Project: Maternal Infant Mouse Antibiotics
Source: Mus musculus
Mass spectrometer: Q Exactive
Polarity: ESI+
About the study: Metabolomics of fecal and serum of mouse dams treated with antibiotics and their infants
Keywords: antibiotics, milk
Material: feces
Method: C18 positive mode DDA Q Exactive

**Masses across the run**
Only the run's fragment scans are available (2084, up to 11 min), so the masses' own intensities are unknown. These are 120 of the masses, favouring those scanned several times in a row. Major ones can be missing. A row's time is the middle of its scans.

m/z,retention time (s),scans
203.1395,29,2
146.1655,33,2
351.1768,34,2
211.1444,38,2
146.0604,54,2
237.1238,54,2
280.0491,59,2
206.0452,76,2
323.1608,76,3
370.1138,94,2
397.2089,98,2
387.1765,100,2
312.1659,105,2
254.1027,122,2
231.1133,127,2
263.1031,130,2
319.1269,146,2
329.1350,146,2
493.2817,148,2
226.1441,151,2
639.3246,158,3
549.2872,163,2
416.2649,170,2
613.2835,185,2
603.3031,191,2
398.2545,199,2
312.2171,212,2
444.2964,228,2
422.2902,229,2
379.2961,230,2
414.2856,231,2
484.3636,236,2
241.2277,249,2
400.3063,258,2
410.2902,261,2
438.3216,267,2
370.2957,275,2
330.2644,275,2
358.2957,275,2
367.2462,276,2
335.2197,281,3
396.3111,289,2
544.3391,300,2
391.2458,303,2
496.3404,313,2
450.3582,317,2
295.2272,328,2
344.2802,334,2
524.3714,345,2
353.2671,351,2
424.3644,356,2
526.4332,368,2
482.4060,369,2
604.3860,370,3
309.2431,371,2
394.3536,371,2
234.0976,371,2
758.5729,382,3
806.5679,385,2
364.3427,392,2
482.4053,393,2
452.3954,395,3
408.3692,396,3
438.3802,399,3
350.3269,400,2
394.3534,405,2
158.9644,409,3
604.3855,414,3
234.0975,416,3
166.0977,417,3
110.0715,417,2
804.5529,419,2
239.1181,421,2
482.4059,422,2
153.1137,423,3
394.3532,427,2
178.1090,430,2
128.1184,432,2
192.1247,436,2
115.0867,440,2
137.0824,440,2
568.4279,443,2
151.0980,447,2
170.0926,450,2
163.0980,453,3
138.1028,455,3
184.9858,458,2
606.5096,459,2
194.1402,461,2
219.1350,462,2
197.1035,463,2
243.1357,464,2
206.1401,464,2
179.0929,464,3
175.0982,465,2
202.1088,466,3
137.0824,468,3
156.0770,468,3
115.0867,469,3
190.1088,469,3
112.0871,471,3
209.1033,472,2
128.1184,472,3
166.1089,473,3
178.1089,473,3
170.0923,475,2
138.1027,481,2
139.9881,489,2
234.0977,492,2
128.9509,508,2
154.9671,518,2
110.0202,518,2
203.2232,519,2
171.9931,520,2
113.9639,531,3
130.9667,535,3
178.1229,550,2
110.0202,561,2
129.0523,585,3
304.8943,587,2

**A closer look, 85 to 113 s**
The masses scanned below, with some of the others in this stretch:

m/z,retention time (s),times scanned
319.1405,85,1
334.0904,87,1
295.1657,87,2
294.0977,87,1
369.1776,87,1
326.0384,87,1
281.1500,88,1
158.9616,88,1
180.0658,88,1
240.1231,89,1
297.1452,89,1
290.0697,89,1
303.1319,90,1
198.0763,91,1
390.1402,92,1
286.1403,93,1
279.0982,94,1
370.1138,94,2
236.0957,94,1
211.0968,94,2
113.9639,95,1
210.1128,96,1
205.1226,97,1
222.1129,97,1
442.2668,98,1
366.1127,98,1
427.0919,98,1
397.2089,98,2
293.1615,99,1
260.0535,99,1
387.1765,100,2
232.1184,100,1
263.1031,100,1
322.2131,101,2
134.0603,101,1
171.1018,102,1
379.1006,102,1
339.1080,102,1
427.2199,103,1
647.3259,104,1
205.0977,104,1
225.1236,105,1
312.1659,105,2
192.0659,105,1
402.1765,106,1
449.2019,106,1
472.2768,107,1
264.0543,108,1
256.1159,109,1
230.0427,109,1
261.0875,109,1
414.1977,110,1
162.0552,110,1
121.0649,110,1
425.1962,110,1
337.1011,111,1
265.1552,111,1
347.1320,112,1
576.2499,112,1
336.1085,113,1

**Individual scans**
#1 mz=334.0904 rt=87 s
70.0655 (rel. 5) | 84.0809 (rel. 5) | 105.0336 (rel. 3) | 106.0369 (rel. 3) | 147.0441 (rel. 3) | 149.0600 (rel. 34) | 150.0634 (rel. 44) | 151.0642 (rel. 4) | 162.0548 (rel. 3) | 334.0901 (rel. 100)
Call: By mass alone: 84.0809 C5H10N+, 70.0655 C4H8N+.

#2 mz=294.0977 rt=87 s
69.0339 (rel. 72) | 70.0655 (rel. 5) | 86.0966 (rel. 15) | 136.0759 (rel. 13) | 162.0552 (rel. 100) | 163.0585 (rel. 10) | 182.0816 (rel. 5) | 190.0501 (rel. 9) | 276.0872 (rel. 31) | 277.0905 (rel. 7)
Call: Likely formula C14H15NO6 ([M+H]+, ion C14H16NO6+). Confidence 0.72.
Peak assignments: 69.0339 C4H5O+; 70.0655 C4H8N+; 136.0759 C8H10NO+; 162.0552 C9H8NO2+; 182.0816 C9H12NO3+; 190.0501 C10H8NO3+; 276.0872 C14H14NO5+ (loss of H2O)

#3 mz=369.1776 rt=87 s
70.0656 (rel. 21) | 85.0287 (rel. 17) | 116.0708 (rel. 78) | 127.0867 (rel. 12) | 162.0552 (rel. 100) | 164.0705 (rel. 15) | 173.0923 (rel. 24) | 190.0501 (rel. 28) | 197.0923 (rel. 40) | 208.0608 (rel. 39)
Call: Ion formula probably C16H25N4O6+. Confidence 0.62.
Peak assignments: 70.0656 C4H8N+; 85.0287 C4H5O2+; 116.0708 C5H10NO2+; 127.0867 C6H11N2O+; 162.0552 C9H8NO2+; 164.0705 C9H10NO2+; 173.0923 C7H13N2O3+; 190.0501 C10H8NO3+; 197.0923 C9H13N2O3+; 208.0608 C10H10NO4+

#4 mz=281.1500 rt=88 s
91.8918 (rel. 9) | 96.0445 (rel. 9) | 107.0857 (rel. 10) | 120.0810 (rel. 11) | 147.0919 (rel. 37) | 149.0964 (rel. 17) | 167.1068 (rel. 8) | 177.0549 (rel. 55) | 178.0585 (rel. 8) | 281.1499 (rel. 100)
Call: Ion formula probably C14H21N2O4+. Confidence 0.75.
Peak assignments: 96.0445 C5H6NO+; 107.0857 C8H11+; 120.0810 C8H10N+; 147.0919 C9H11N2+; 149.0964 C10H13O+; 167.1068 C10H15O2+; 177.0549 C10H9O3+; 281.1499 precursor

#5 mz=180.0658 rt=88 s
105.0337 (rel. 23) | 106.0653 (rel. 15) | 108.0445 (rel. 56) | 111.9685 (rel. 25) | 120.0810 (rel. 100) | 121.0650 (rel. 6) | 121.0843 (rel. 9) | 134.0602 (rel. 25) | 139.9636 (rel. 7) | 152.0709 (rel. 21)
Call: The ion is C9H10NO3+. Confidence 0.98.
Peak assignments: 105.0337 C7H5O+ (loss of C2H5NO2); 106.0653 C7H8N+ (loss of C2H2O3); 108.0445 C6H6NO+ (loss of C3H4O2); 121.0650 C8H9O+ (loss of CHNO2); 134.0602 C8H8NO+ (loss of CH2O2); 152.0709 C8H10NO2+ (loss of CO)
Candidates, with the chance of each: 2-[2-formyl-5-(hydroxymethyl)pyrrol-1-yl]propanoic acid, CC(C(=O)O)n1c(C=O)ccc1CO as [M+H-H2O]+ (in silico) (0.09); CC1C(=O)OCc2ccc(C=O)n21 as [M+H]+ (0.08); none of these (0.83)

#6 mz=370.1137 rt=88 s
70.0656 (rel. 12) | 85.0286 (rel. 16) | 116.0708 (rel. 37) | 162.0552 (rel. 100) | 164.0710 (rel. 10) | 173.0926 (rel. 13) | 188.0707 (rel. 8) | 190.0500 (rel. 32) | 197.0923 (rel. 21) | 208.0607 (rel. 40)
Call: Likely formula C16H19NO9 ([M+H]+, ion C16H20NO9+). Confidence 0.97.
Peak assignments: 70.0656 C4H8N+; 85.0286 C4H5O2+; 116.0708 C5H10NO2+; 162.0552 C9H8NO2+; 164.0710 C9H10NO2+; 188.0707 C11H10NO2+; 190.0500 C10H8NO3+; 208.0607 C10H10NO4+

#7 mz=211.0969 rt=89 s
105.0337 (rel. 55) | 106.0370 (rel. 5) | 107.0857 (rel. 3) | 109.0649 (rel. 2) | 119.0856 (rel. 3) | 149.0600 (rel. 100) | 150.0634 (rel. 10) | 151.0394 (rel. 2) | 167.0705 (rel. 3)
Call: Likely formula C11H14O4 ([M+H]+, ion C11H15O4+). Confidence 0.99. Likely class: Benzene and substituted derivatives.
Peak assignments: 105.0337 C7H5O+; 149.0600 C9H9O2+ (loss of C2H6O2)
Candidates for C11H14O4 [M+H]+, with the chance of each: 2-(2-Hydroxyethoxy)ethyl benzoate, O=C(OCCOCCO)c1ccccc1 (0.57); none of these (0.43)

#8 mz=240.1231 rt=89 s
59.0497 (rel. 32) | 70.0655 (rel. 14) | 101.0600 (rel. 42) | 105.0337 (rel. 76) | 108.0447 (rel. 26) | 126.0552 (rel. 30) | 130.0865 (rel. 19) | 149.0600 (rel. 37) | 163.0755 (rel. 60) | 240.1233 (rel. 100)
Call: Ion formula probably C12H18NO4+. Confidence 0.74.
Peak assignments: 59.0497 C3H7O+; 70.0655 C4H8N+; 101.0600 C5H9O2+; 105.0337 C7H5O+; 108.0447 C6H6NO+; 126.0552 C6H8NO2+; 130.0865 C6H12NO2+; 149.0600 C9H9O2+ (loss of C3H9NO2); 163.0755 C10H11O2+ (loss of C2H7NO2); 240.1233 precursor

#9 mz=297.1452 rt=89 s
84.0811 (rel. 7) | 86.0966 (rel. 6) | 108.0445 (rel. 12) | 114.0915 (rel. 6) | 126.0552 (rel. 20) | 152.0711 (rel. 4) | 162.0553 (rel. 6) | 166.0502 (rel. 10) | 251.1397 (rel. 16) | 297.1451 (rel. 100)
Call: Likely formula C14H20N2O5 ([M+H]+, ion C14H21N2O5+). Confidence 0.91. Likely class: Carboxylic acids and derivatives.
Peak assignments: 84.0811 C5H10N+; 86.0966 C5H12N+; 108.0445 C6H6NO+; 114.0915 C6H12NO+; 126.0552 C6H8NO2+; 152.0711 C8H10NO2+; 162.0553 C9H8NO2+; 166.0502 C8H8NO3+; 251.1397 C13H19N2O3+ (loss of CH2O2); 297.1451 precursor

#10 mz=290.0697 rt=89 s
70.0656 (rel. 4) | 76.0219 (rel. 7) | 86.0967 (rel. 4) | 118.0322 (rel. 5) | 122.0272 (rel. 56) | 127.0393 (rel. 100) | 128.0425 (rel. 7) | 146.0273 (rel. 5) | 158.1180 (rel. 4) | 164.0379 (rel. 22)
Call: Likely formula C11H15NO6S ([M+H]+, ion C11H16NO6S+). Confidence 0.83. Likely class: Carboxylic acids and derivatives.
Peak assignments: 70.0656 C4H8N+; 76.0219 C2H6NS+; 118.0322 C4H8NOS+; 122.0272 C3H8NO2S+; 127.0393 C6H7O3+; 146.0273 C5H8NO2S+; 158.1180 C8H16NO2+; 164.0379 C5H10NO3S+

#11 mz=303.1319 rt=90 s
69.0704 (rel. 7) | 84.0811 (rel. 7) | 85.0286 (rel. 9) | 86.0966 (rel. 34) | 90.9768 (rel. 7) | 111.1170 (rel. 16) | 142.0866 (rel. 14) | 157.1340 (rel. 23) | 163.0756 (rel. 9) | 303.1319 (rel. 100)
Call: Ion formula probably C14H20N2NaO4+. This ion alone may not settle the call. Confidence 0.74.
Peak assignments: 69.0704 C5H9+; 84.0811 C5H10N+; 85.0286 C4H5O2+; 86.0966 C5H12N+; 111.1170 C8H15+; 142.0866 C7H12NO2+; 157.1340 C8H17N2O+; 163.0756 C10H11O2+; 303.1319 precursor

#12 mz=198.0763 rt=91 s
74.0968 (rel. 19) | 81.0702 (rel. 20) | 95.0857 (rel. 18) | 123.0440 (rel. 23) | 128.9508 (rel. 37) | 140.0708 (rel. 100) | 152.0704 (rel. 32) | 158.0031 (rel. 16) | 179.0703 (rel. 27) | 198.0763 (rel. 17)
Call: Likely formula C9H11NO4 ([M+H]+, ion C9H12NO4+). Confidence 0.79.
Peak assignments: 81.0702 C6H9+; 95.0857 C7H11+; 123.0440 C7H7O2+ (loss of C2H5NO2); 140.0708 C7H10NO2+ (loss of C2H2O2); 152.0704 C8H10NO2+ (loss of CH2O2); 198.0763 precursor

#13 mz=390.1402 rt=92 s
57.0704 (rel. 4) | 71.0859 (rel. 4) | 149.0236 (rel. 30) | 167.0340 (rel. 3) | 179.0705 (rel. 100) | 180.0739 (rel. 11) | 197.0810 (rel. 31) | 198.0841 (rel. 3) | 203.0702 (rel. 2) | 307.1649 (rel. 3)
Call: Likely formula C16H20O10 ([M+NH4]+, ion C16H24NO10+). Confidence 1.00. Likely class: Organooxygen compounds.
Peak assignments: 71.0859 C5H11+; 149.0236 C8H5O3+; 179.0705 C10H11O3+; 197.0810 C10H13O4+

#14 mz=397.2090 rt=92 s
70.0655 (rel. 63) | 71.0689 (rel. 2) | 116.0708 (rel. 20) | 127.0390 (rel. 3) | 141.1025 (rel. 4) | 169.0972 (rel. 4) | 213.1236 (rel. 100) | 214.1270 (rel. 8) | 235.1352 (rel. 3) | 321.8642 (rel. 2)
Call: Likely formula C18H28N4O6 ([M+H]+, ion C18H29N4O6+). Confidence 0.99. Likely class: Polypeptides.
Peak assignments: 70.0655 C4H8N+; 116.0708 C5H10NO2+; 213.1236 C10H17N2O3+
Candidates for C18H28N4O6 [M+H]+, with the chance of each: CC(=O)NC(C)C(=O)NC(C)C(=O)N1CCCC1C(=O)N1CCCC1C(=O)O (in silico) (0.13); none of these (0.87)

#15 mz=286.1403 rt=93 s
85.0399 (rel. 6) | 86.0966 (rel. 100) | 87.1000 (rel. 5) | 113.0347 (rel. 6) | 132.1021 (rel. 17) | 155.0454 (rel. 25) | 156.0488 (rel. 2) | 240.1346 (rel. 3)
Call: Likely formula C12H19N3O5 ([M+H]+, ion C12H20N3O5+). Confidence 0.93. Likely class: Carboxylic acids and derivatives.
Peak assignments: 85.0399 C3H5N2O+; 86.0966 C5H12N+; 113.0347 C4H5N2O2+; 132.1021 C6H14NO2+; 155.0454 C6H7N2O3+
Candidates for C12H19N3O5 [M+H]+, with the chance of each: CC(C)CC(NC(=O)CCC1NC(=O)NC1=O)C(=O)O (0.26); none of these (0.74)

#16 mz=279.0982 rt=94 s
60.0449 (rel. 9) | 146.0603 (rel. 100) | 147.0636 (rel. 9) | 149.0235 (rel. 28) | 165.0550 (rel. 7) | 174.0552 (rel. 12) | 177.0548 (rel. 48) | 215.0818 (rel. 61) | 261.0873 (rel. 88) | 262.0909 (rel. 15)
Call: Likely formula C13H14N2O5 ([M+H]+, ion C13H15N2O5+). Confidence 0.99. Likely class: Carboxylic acids and derivatives.
Peak assignments: 60.0449 C2H6NO+; 146.0603 C9H8NO+; 149.0235 C8H5O3+; 165.0550 C9H9O3+; 174.0552 C10H8NO2+; 177.0548 C10H9O3+; 215.0818 C12H11N2O2+ (loss of CH2O2 + H2O); 261.0873 C13H13N2O4+ (loss of H2O)
Candidates for C13H14N2O5 [M+H]+, with the chance of each: O=C(Cc1c[nH]c2cc(O)ccc12)NC(CO)C(=O)O (in silico) (0.06); O=C(Cc1c[nH]c2ccc(O)cc12)NC(CO)C(=O)O (in silico) (0.04); none of these (0.90)

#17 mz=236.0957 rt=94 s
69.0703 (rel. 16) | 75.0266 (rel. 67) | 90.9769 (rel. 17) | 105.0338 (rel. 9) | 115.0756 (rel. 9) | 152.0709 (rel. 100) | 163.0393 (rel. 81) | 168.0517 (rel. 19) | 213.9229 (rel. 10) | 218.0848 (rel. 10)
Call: Likely formula C9H17NO4S ([M+H]+, ion C9H18NO4S+). Confidence 0.91.
Peak assignments: 69.0703 C5H9+; 75.0266 C3H7S+; 105.0338 C7H5O+; 115.0756 C6H11O2+; 152.0709 C8H10NO2+; 218.0848 C9H16NO3S+ (loss of H2O)
Candidates for C9H17NO4S [M+H]+, with the chance of each: CSCCNC(=O)CC(C)(O)CC(=O)O (in silico) (0.12); none of these (0.88)

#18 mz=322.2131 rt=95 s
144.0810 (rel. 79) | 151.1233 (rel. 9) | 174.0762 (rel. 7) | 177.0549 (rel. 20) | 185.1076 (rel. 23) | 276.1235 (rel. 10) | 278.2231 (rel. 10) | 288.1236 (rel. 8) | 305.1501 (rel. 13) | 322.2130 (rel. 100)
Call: Ion formula probably C17H28N3O3+. Confidence 0.53.
Peak assignments: 144.0810 C10H10N+; 151.1233 C9H15N2+; 177.0549 C10H9O3+; 278.2231 C16H28N3O+ (loss of CO2); 322.2130 precursor

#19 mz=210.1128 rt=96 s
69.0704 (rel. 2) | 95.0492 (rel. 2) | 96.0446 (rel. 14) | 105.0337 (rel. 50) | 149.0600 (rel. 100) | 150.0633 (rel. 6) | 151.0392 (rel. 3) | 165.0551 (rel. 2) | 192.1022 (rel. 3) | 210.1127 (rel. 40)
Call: The ion is C11H16NO3+. Confidence 0.96.
Peak assignments: 96.0446 C5H6NO+; 105.0337 C7H5O+; 149.0600 C9H9O2+ (loss of C2H7NO); 210.1127 precursor
Candidates for C11H15NO3 [M+H]+, with the chance of each: N,N-bis(2-hydroxyethyl)benzamide, O=C(c1ccccc1)N(CCO)CCO (0.22); none of these (0.78)

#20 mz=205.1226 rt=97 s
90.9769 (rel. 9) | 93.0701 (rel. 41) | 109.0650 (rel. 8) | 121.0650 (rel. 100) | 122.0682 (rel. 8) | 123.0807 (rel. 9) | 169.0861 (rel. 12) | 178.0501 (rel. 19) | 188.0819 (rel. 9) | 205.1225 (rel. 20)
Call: The ion is C13H17O2+. Confidence 0.99.
Peak assignments: 93.0701 C7H9+; 109.0650 C7H9O+ (loss of C6H8O); 121.0650 C8H9O+ (loss of C5H8O); 123.0807 C8H11O+ (loss of C5H6O); 205.1225 precursor

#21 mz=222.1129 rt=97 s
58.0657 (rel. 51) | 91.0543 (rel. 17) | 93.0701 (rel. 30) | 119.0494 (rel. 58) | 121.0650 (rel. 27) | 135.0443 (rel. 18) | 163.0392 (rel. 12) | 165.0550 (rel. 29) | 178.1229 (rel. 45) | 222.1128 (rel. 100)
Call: The ion is C12H16NO3+. Confidence 1.00.
Peak assignments: 58.0657 C3H8N+; 91.0543 C7H7+; 93.0701 C7H9+; 119.0494 C8H7O+; 121.0650 C8H9O+; 135.0443 C8H7O2+ (loss of C4H9NO); 163.0392 C9H7O3+ (loss of C3H9N); 165.0550 C9H9O3+ (loss of C3H7N); 178.1229 C11H16NO+ (loss of CO2); 222.1128 precursor

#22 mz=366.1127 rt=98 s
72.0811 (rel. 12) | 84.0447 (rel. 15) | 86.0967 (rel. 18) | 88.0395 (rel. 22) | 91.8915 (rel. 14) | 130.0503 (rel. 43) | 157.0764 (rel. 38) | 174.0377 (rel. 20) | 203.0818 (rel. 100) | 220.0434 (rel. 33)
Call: Ion formula probably C16H20N3O5S+. Confidence 0.66.
Peak assignments: 72.0811 C4H10N+; 84.0447 C4H6NO+; 86.0967 C5H12N+; 88.0395 C3H6NO2+; 130.0503 C5H8NO3+; 157.0764 C10H9N2+; 174.0377 C10H8NS+; 203.0818 C11H11N2O2+; 220.0434 C11H10NO2S+
Candidates for C16H19N3O5S [M+H]+, with the chance of each: CC(=O)NC(CSC(c1c[nH]c2ccccc12)C(N)C(=O)O)C(=O)O (in silico) (0.17); none of these (0.83)

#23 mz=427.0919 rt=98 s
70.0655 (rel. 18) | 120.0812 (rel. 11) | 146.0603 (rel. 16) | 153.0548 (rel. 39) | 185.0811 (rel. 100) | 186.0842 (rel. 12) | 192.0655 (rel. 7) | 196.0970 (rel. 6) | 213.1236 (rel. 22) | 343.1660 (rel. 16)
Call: By mass alone: 153.0548 C8H9O3+, 120.0812 C8H10N+, 70.0655 C4H8N+.

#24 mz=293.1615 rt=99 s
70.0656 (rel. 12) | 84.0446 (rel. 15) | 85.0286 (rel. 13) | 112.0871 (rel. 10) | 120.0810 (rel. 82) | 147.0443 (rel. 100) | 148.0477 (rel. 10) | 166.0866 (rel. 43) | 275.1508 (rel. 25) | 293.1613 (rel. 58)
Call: Likely formula C14H20N4O3 ([M+H]+, ion C14H21N4O3+). Confidence 0.79.
Peak assignments: 70.0656 C4H8N+; 84.0446 C4H6NO+; 85.0286 C4H5O2+; 112.0871 C5H10N3+; 120.0810 C8H10N+; 147.0443 C9H7O2+; 166.0866 C9H12NO2+; 275.1508 C14H19N4O2+ (loss of H2O); 293.1613 precursor
Candidates for C14H20N4O3 [M+H]+, with the chance of each: N=C(N)NCC(O)CCNC(=O)C=Cc1ccc(O)cc1 (0.44); NC(N)=NCCC(O)CNC(=O)C=Cc1ccc(O)cc1 (0.09); none of these (0.47)

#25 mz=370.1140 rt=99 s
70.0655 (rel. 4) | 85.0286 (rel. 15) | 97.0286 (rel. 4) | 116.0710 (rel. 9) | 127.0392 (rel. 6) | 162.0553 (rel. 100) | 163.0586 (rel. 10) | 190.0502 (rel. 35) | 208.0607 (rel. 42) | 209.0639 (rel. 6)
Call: Likely formula C16H19NO9 ([M+H]+, ion C16H20NO9+). Confidence 0.99.
Peak assignments: 85.0286 C4H5O2+; 97.0286 C5H5O2+; 116.0710 C5H10NO2+; 127.0392 C6H7O3+; 162.0553 C9H8NO2+; 190.0502 C10H8NO3+; 208.0607 C10H10NO4+
Candidates for C16H19NO9 [M+H]+, with the chance of each: 7-hydroxy-2-oxindole-3-acetic acid beta-glucoside, O=C(O)CC1C(=O)Nc2c(OC3OC(CO)C(O)C(O)C3O)cccc21 (0.15); none of these (0.85)

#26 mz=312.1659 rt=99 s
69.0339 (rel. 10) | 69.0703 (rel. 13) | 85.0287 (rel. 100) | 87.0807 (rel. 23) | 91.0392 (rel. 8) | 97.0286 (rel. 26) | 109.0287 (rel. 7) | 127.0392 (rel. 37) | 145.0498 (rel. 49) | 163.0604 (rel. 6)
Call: Likely formula C12H22O8 ([M+NH4]+, ion C12H26NO8+). Confidence 0.98.
Peak assignments: 69.0339 C4H5O+; 69.0703 C5H9+; 85.0287 C4H5O2+; 87.0807 C5H11O+; 91.0392 C3H7O3+; 97.0286 C5H5O2+; 109.0287 C6H5O2+; 127.0392 C6H7O3+; 145.0498 C6H9O4+; 163.0604 C6H11O5+

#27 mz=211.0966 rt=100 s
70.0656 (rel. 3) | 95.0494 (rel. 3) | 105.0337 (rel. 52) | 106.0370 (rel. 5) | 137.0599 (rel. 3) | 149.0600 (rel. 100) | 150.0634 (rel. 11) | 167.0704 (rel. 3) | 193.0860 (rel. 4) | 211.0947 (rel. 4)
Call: Likely formula C11H14O4 ([M+H]+, ion C11H15O4+). Confidence 0.98. Likely class: Benzene and substituted derivatives.
Peak assignments: 105.0337 C7H5O+; 149.0600 C9H9O2+ (loss of C2H6O2); 211.0947 precursor
Candidates for C11H14O4 [M+H]+, with the chance of each: 2-(2-Hydroxyethoxy)ethyl benzoate, O=C(OCCOCCO)c1ccccc1 (0.56); none of these (0.44)

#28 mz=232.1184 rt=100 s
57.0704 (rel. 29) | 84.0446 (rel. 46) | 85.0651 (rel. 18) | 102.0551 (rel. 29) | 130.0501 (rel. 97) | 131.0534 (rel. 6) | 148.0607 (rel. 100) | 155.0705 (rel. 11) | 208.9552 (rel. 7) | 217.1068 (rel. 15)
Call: Likely formula C10H17NO5 ([M+H]+, ion C10H18NO5+). Confidence 0.97. Likely class: Carboxylic acids and derivatives.
Peak assignments: 57.0704 C4H9+; 84.0446 C4H6NO+; 85.0651 C5H9O+; 102.0551 C4H8NO2+; 130.0501 C5H8NO3+; 148.0607 C5H10NO4+ (loss of C5H8O); 155.0705 C8H11O3+ (loss of C2H7NO2)
Candidates for C10H17NO5 [M+H]+, with the chance of each: CC(C)CC(=O)NC(CCC(=O)O)C(=O)O (0.32); Glu-C5:0, CCCCC(=O)NC(CCC(=O)O)C(=O)O (in silico) (0.03); none of these (0.65)

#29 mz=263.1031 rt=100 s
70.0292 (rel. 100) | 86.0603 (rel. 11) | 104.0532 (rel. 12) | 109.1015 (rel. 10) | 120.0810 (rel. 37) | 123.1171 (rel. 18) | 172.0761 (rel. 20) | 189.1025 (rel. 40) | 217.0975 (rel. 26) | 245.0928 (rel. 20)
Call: Likely formula C13H14N2O4 ([M+H]+, ion C13H15N2O4+). Confidence 0.95. Likely class: Carboxylic acids and derivatives.
Peak assignments: 70.0292 C3H4NO+; 86.0603 C4H8NO+; 120.0810 C8H10N+; 172.0761 C11H10NO+ (loss of C2H5NO3); 189.1025 C11H13N2O+ (loss of C2H2O3); 217.0975 C12H13N2O2+ (loss of CH2O2); 245.0928 C13H13N2O3+ (loss of H2O)
Candidates for C13H14N2O4 [M+H]+, with the chance of each: O=C(O)CC1NC(=O)C(Cc2ccccc2)NC1=O (0.24); 2-(3-amino-2,5-dioxopyrrolidin-1-yl)-3-phenylpropanoic acid, NC1CC(=O)N(C(Cc2ccccc2)C(=O)O)C1=O (0.04); 6-amino-3-benzyl-1,4-oxazocane-2,5,8-trione, NC1CC(=O)OC(=O)C(Cc2ccccc2)NC1=O (0.04); 5-benzyl-1-methyl-3,6-dioxopiperazine-2-carboxylic acid, CN1C(=O)C(Cc2ccccc2)NC(=O)C1C(=O)O (0.04); none of these (0.64)

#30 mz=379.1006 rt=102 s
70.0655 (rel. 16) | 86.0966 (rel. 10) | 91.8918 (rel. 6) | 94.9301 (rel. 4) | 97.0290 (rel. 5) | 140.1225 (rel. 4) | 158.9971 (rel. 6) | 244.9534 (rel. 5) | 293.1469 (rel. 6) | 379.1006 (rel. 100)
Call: By mass alone: 97.0290 C5H5O2+, 86.0966 C5H12N+, 70.0655 C4H8N+.

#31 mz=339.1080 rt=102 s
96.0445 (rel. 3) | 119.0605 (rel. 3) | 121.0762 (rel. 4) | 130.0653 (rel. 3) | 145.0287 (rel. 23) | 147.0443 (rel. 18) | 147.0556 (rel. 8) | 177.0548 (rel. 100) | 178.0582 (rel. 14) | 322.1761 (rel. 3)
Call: Ion formula probably C16H19O8+. This spectrum alone may not be enough to confirm it. Confidence 0.69.
Peak assignments: 145.0287 C9H5O2+; 147.0443 C9H7O2+; 177.0548 C10H9O3+

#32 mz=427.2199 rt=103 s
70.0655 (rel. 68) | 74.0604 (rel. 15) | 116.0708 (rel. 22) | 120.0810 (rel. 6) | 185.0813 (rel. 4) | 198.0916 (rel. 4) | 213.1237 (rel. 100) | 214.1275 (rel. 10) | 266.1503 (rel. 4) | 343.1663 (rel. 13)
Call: Likely formula C19H30N4O7 ([M+H]+, ion C19H31N4O7+). Confidence 0.95. Likely class: Polypeptides.
Peak assignments: 70.0655 C4H8N+; 74.0604 C3H8NO+; 116.0708 C5H10NO2+; 120.0810 C8H10N+; 185.0813 C9H13O4+; 213.1237 C10H17N2O3+
Candidates for C19H30N4O7 [M+H]+, with the chance of each: CC(=O)NC(C)C(=O)NC(C(=O)N1CCCC1C(=O)N1CCCC1C(=O)O)C(C)O (in silico) (0.20); none of these (0.80)

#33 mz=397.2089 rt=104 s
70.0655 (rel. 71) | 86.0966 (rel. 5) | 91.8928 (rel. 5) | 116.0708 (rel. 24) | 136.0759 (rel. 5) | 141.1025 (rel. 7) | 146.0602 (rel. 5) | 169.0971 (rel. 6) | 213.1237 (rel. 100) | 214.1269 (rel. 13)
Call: Likely formula C18H28N4O6 ([M+H]+, ion C18H29N4O6+). Confidence 0.98. Likely class: Polypeptides.
Peak assignments: 70.0655 C4H8N+; 86.0966 C5H12N+; 116.0708 C5H10NO2+; 136.0759 C8H10NO+; 141.1025 C7H13N2O+; 146.0602 C9H8NO+; 169.0971 C8H13N2O2+; 213.1237 C10H17N2O3+
Candidates for C18H28N4O6 [M+H]+, with the chance of each: CC(=O)NC(C)C(=O)NC(C)C(=O)N1CCCC1C(=O)N1CCCC1C(=O)O (in silico) (0.13); none of these (0.87)

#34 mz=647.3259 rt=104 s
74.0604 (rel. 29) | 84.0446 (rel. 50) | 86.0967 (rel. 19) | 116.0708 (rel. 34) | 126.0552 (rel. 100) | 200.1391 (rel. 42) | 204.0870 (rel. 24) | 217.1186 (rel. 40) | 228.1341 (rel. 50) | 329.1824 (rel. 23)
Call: Likely formula C27H46N6O12 ([M+H]+, ion C27H47N6O12+). Confidence 0.96.
Peak assignments: 74.0604 C3H8NO+; 84.0446 C4H6NO+; 86.0967 C5H12N+; 116.0708 C5H10NO2+; 126.0552 C6H8NO2+; 200.1391 C9H18N3O2+; 204.0870 C8H14NO5+; 217.1186 C9H17N2O4+; 228.1341 C10H18N3O3+; 329.1824 C14H25N4O5+
Candidates for C27H46N6O12 [M+H]+, with the chance of each: CC(=O)NC1C(NC(=O)CC(N)C(=O)NC(CC(C)C)C(=O)NC(C(=O)N2CCCC2C(=O)O)C(C)O)OC(CO)C(O)C1O (in silico) (0.09); CC(=O)NC1C(OC(C)C(NC(=O)C(CC(C)C)NC(=O)C(N)CC(N)=O)C(=O)N2CCCC2C(=O)O)OC(CO)C(O)C1O (in silico) (0.03); none of these (0.88)

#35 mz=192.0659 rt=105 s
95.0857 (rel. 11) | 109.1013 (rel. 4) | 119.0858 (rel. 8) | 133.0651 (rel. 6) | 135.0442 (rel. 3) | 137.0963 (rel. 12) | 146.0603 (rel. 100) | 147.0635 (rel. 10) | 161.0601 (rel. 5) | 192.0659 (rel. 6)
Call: Likely formula C10H9NO3 ([M+H]+, ion C10H10NO3+). Confidence 0.95.
Peak assignments: 133.0651 C9H9O+ (loss of CHNO2); 146.0603 C9H8NO+ (loss of CH2O2); 192.0659 precursor
Candidates for C10H9NO3 [M+H]+, with the chance of each: 5-hydroxyindole-3-acetic acid, O=C(O)Cc1c[nH]c2ccc(O)cc12 (0.07); (2-oxo-2,3-dihydro-1H-indol-3-yl)acetic acid, O=C(O)CC1C(O)=Nc2ccccc21 (0.03); none of these (0.90)

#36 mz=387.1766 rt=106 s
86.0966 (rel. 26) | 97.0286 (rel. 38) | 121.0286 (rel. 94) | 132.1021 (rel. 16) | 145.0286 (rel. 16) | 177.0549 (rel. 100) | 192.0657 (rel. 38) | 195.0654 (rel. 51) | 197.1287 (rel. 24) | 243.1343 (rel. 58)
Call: Ion formula probably C17H27N2O8+. This ion alone may not settle the call. Confidence 0.56.
Peak assignments: 86.0966 C5H12N+; 97.0286 C5H5O2+; 121.0286 C7H5O2+; 132.1021 C6H14NO2+; 145.0286 C9H5O2+; 177.0549 C10H9O3+; 192.0657 C10H10NO3+; 195.0654 C10H11O4+; 197.1287 C10H17N2O2+; 243.1343 C11H19N2O4+

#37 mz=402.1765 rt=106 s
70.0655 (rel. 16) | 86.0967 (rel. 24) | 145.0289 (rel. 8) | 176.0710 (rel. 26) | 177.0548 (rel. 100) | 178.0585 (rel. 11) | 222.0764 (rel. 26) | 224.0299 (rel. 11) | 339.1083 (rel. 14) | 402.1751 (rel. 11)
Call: The ion is C18H28NO9+. Confidence 0.94. Likely class: Cinnamic acids and derivatives.
Peak assignments: 145.0289 C9H5O2+; 176.0710 C10H10NO2+; 177.0548 C10H9O3+; 222.0764 C11H12NO4+; 339.1083 C16H19O8+; 402.1751 precursor

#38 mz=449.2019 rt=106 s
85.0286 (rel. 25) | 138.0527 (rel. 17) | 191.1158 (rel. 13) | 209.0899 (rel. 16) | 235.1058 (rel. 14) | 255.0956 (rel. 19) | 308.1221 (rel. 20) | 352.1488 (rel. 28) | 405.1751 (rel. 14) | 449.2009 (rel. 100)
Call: Elutes with scan 32, and together they fit one molecule, C19H30N4O7, as [M+H]+ there and [M+Na]+ here. So this ion is probably C19H30N4NaO7+.
Peak assignments: 85.0286 C4H5O2+; 138.0527 C5H9NNaO2+; 191.1158 C9H16N2NaO+; 209.0899 C8H14N2NaO3+; 235.1058 C10H16N2NaO3+; 255.0956 C9H16N2NaO5+; 308.1221 C12H19N3NaO5+; 352.1488 C14H23N3NaO6+ (loss of C5H7NO); 405.1751 C17H26N4NaO6+ (loss of C2H4O); 449.2009 precursor

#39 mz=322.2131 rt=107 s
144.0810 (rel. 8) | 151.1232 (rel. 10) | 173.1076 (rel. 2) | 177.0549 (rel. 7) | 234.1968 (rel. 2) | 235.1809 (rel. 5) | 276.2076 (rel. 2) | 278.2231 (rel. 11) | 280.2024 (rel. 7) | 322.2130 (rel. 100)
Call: Ion formula probably C17H28N3O3+. Confidence 0.77.
Peak assignments: 144.0810 C10H10N+; 151.1232 C9H15N2+; 173.1076 C11H13N2+; 177.0549 C10H9O3+; 234.1968 C14H24N3+ (loss of C3H4O3); 235.1809 C14H23N2O+ (loss of C3H5NO2); 276.2076 C16H26N3O+ (loss of CH2O2); 278.2231 C16H28N3O+ (loss of CO2); 280.2024 C15H26N3O2+ (loss of C2H2O); 322.2130 precursor
Candidates for C17H27N3O3 [M+H]+, with the chance of each: CC(=O)NC(CCCCNCCCCc1cccnc1)C(=O)O (in silico) (0.16); none of these (0.84)

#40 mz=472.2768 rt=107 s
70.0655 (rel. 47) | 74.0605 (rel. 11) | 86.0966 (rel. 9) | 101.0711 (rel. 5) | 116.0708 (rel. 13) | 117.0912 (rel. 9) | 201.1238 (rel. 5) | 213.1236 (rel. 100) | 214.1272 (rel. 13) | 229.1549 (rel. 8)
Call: Likely formula C21H34N4O7 ([M+NH4]+, ion C21H38N5O7+). Confidence 0.75.
Peak assignments: 70.0655 C4H8N+; 74.0605 C3H8NO+; 86.0966 C5H12N+; 101.0711 C4H9N2O+; 116.0708 C5H10NO2+; 117.0912 C6H13O2+; 201.1238 C9H17N2O3+; 213.1236 C10H17N2O3+; 229.1549 C11H21N2O3+

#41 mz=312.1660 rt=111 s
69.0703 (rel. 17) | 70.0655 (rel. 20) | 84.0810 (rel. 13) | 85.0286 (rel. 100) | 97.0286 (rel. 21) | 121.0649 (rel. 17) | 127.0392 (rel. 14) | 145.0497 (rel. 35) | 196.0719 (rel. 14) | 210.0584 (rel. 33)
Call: Likely formula C12H22O8 ([M+NH4]+, ion C12H26NO8+). This scan alone may not settle the call. Confidence 0.91.
Peak assignments: 69.0703 C5H9+; 85.0286 C4H5O2+; 97.0286 C5H5O2+; 121.0649 C8H9O+; 127.0392 C6H7O3+; 145.0497 C6H9O4+

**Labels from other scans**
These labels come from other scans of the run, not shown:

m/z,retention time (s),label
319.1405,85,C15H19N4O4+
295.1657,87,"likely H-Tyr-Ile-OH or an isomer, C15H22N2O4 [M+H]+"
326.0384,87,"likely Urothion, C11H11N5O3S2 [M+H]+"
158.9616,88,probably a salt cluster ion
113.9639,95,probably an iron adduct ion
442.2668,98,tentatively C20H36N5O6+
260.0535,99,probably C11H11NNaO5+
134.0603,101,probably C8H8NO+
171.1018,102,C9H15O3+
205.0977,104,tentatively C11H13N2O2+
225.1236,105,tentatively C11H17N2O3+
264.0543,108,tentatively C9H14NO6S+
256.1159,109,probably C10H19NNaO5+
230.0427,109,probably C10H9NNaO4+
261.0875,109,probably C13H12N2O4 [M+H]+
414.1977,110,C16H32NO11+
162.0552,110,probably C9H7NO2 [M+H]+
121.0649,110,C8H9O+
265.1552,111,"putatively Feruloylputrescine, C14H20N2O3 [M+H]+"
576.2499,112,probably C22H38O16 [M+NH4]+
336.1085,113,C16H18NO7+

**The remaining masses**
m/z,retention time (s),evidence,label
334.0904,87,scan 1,unassigned
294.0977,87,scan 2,probably C14H15NO6 [M+H]+
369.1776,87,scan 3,tentatively C16H25N4O6+
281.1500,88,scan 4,tentatively C14H21N2O4+
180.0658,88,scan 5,C9H10NO3+
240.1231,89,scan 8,tentatively C12H18NO4+
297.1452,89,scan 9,probably C14H20N2O5 [M+H]+
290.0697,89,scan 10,probably C11H15NO6S [M+H]+
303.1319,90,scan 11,tentatively C14H20N2NaO4+
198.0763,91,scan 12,probably C9H11NO4 [M+H]+
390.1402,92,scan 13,probably C16H20O10 [M+NH4]+
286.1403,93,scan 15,probably C12H19N3O5 [M+H]+
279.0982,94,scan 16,probably C13H14N2O5 [M+H]+
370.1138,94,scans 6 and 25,probably C16H19NO9 [M+H]+
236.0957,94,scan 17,probably C9H17NO4S [M+H]+
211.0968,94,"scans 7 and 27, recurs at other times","probably C11H14O4 [M+H]+ (perhaps background, or a peak's tail)"
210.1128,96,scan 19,C11H16NO3+
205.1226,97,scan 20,C13H17O2+
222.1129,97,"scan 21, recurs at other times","C12H16NO3+ (perhaps background, or a peak's tail)"
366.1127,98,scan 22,tentatively C16H20N3O5S+
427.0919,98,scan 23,unassigned
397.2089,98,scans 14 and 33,probably C18H28N4O6 [M+H]+
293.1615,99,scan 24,probably C14H20N4O3 [M+H]+
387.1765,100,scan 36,tentatively C17H27N2O8+
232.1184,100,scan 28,probably C10H17NO5 [M+H]+
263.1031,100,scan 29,probably C13H14N2O4 [M+H]+
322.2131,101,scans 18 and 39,tentatively C17H28N3O3+
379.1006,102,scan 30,unassigned
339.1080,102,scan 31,tentatively C16H19O8+
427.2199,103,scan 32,probably C19H30N4O7 [M+H]+
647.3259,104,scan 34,probably C27H46N6O12 [M+H]+
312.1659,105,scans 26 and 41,probably C12H22O8 [M+NH4]+
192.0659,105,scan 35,probably C10H9NO3 [M+H]+
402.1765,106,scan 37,C18H28NO9+
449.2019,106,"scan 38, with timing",probably [M+Na]+ of the molecule that gives 427.2199 (C19H30N4O7)
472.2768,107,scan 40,probably C21H34N4O7 [M+NH4]+
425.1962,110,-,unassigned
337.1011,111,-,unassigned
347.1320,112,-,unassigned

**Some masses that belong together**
- At 103 s, 2 masses probably come from one molecule, C19H30N4O7: 427.2199 [M+H]+ and 449.2019 [M+Na]+.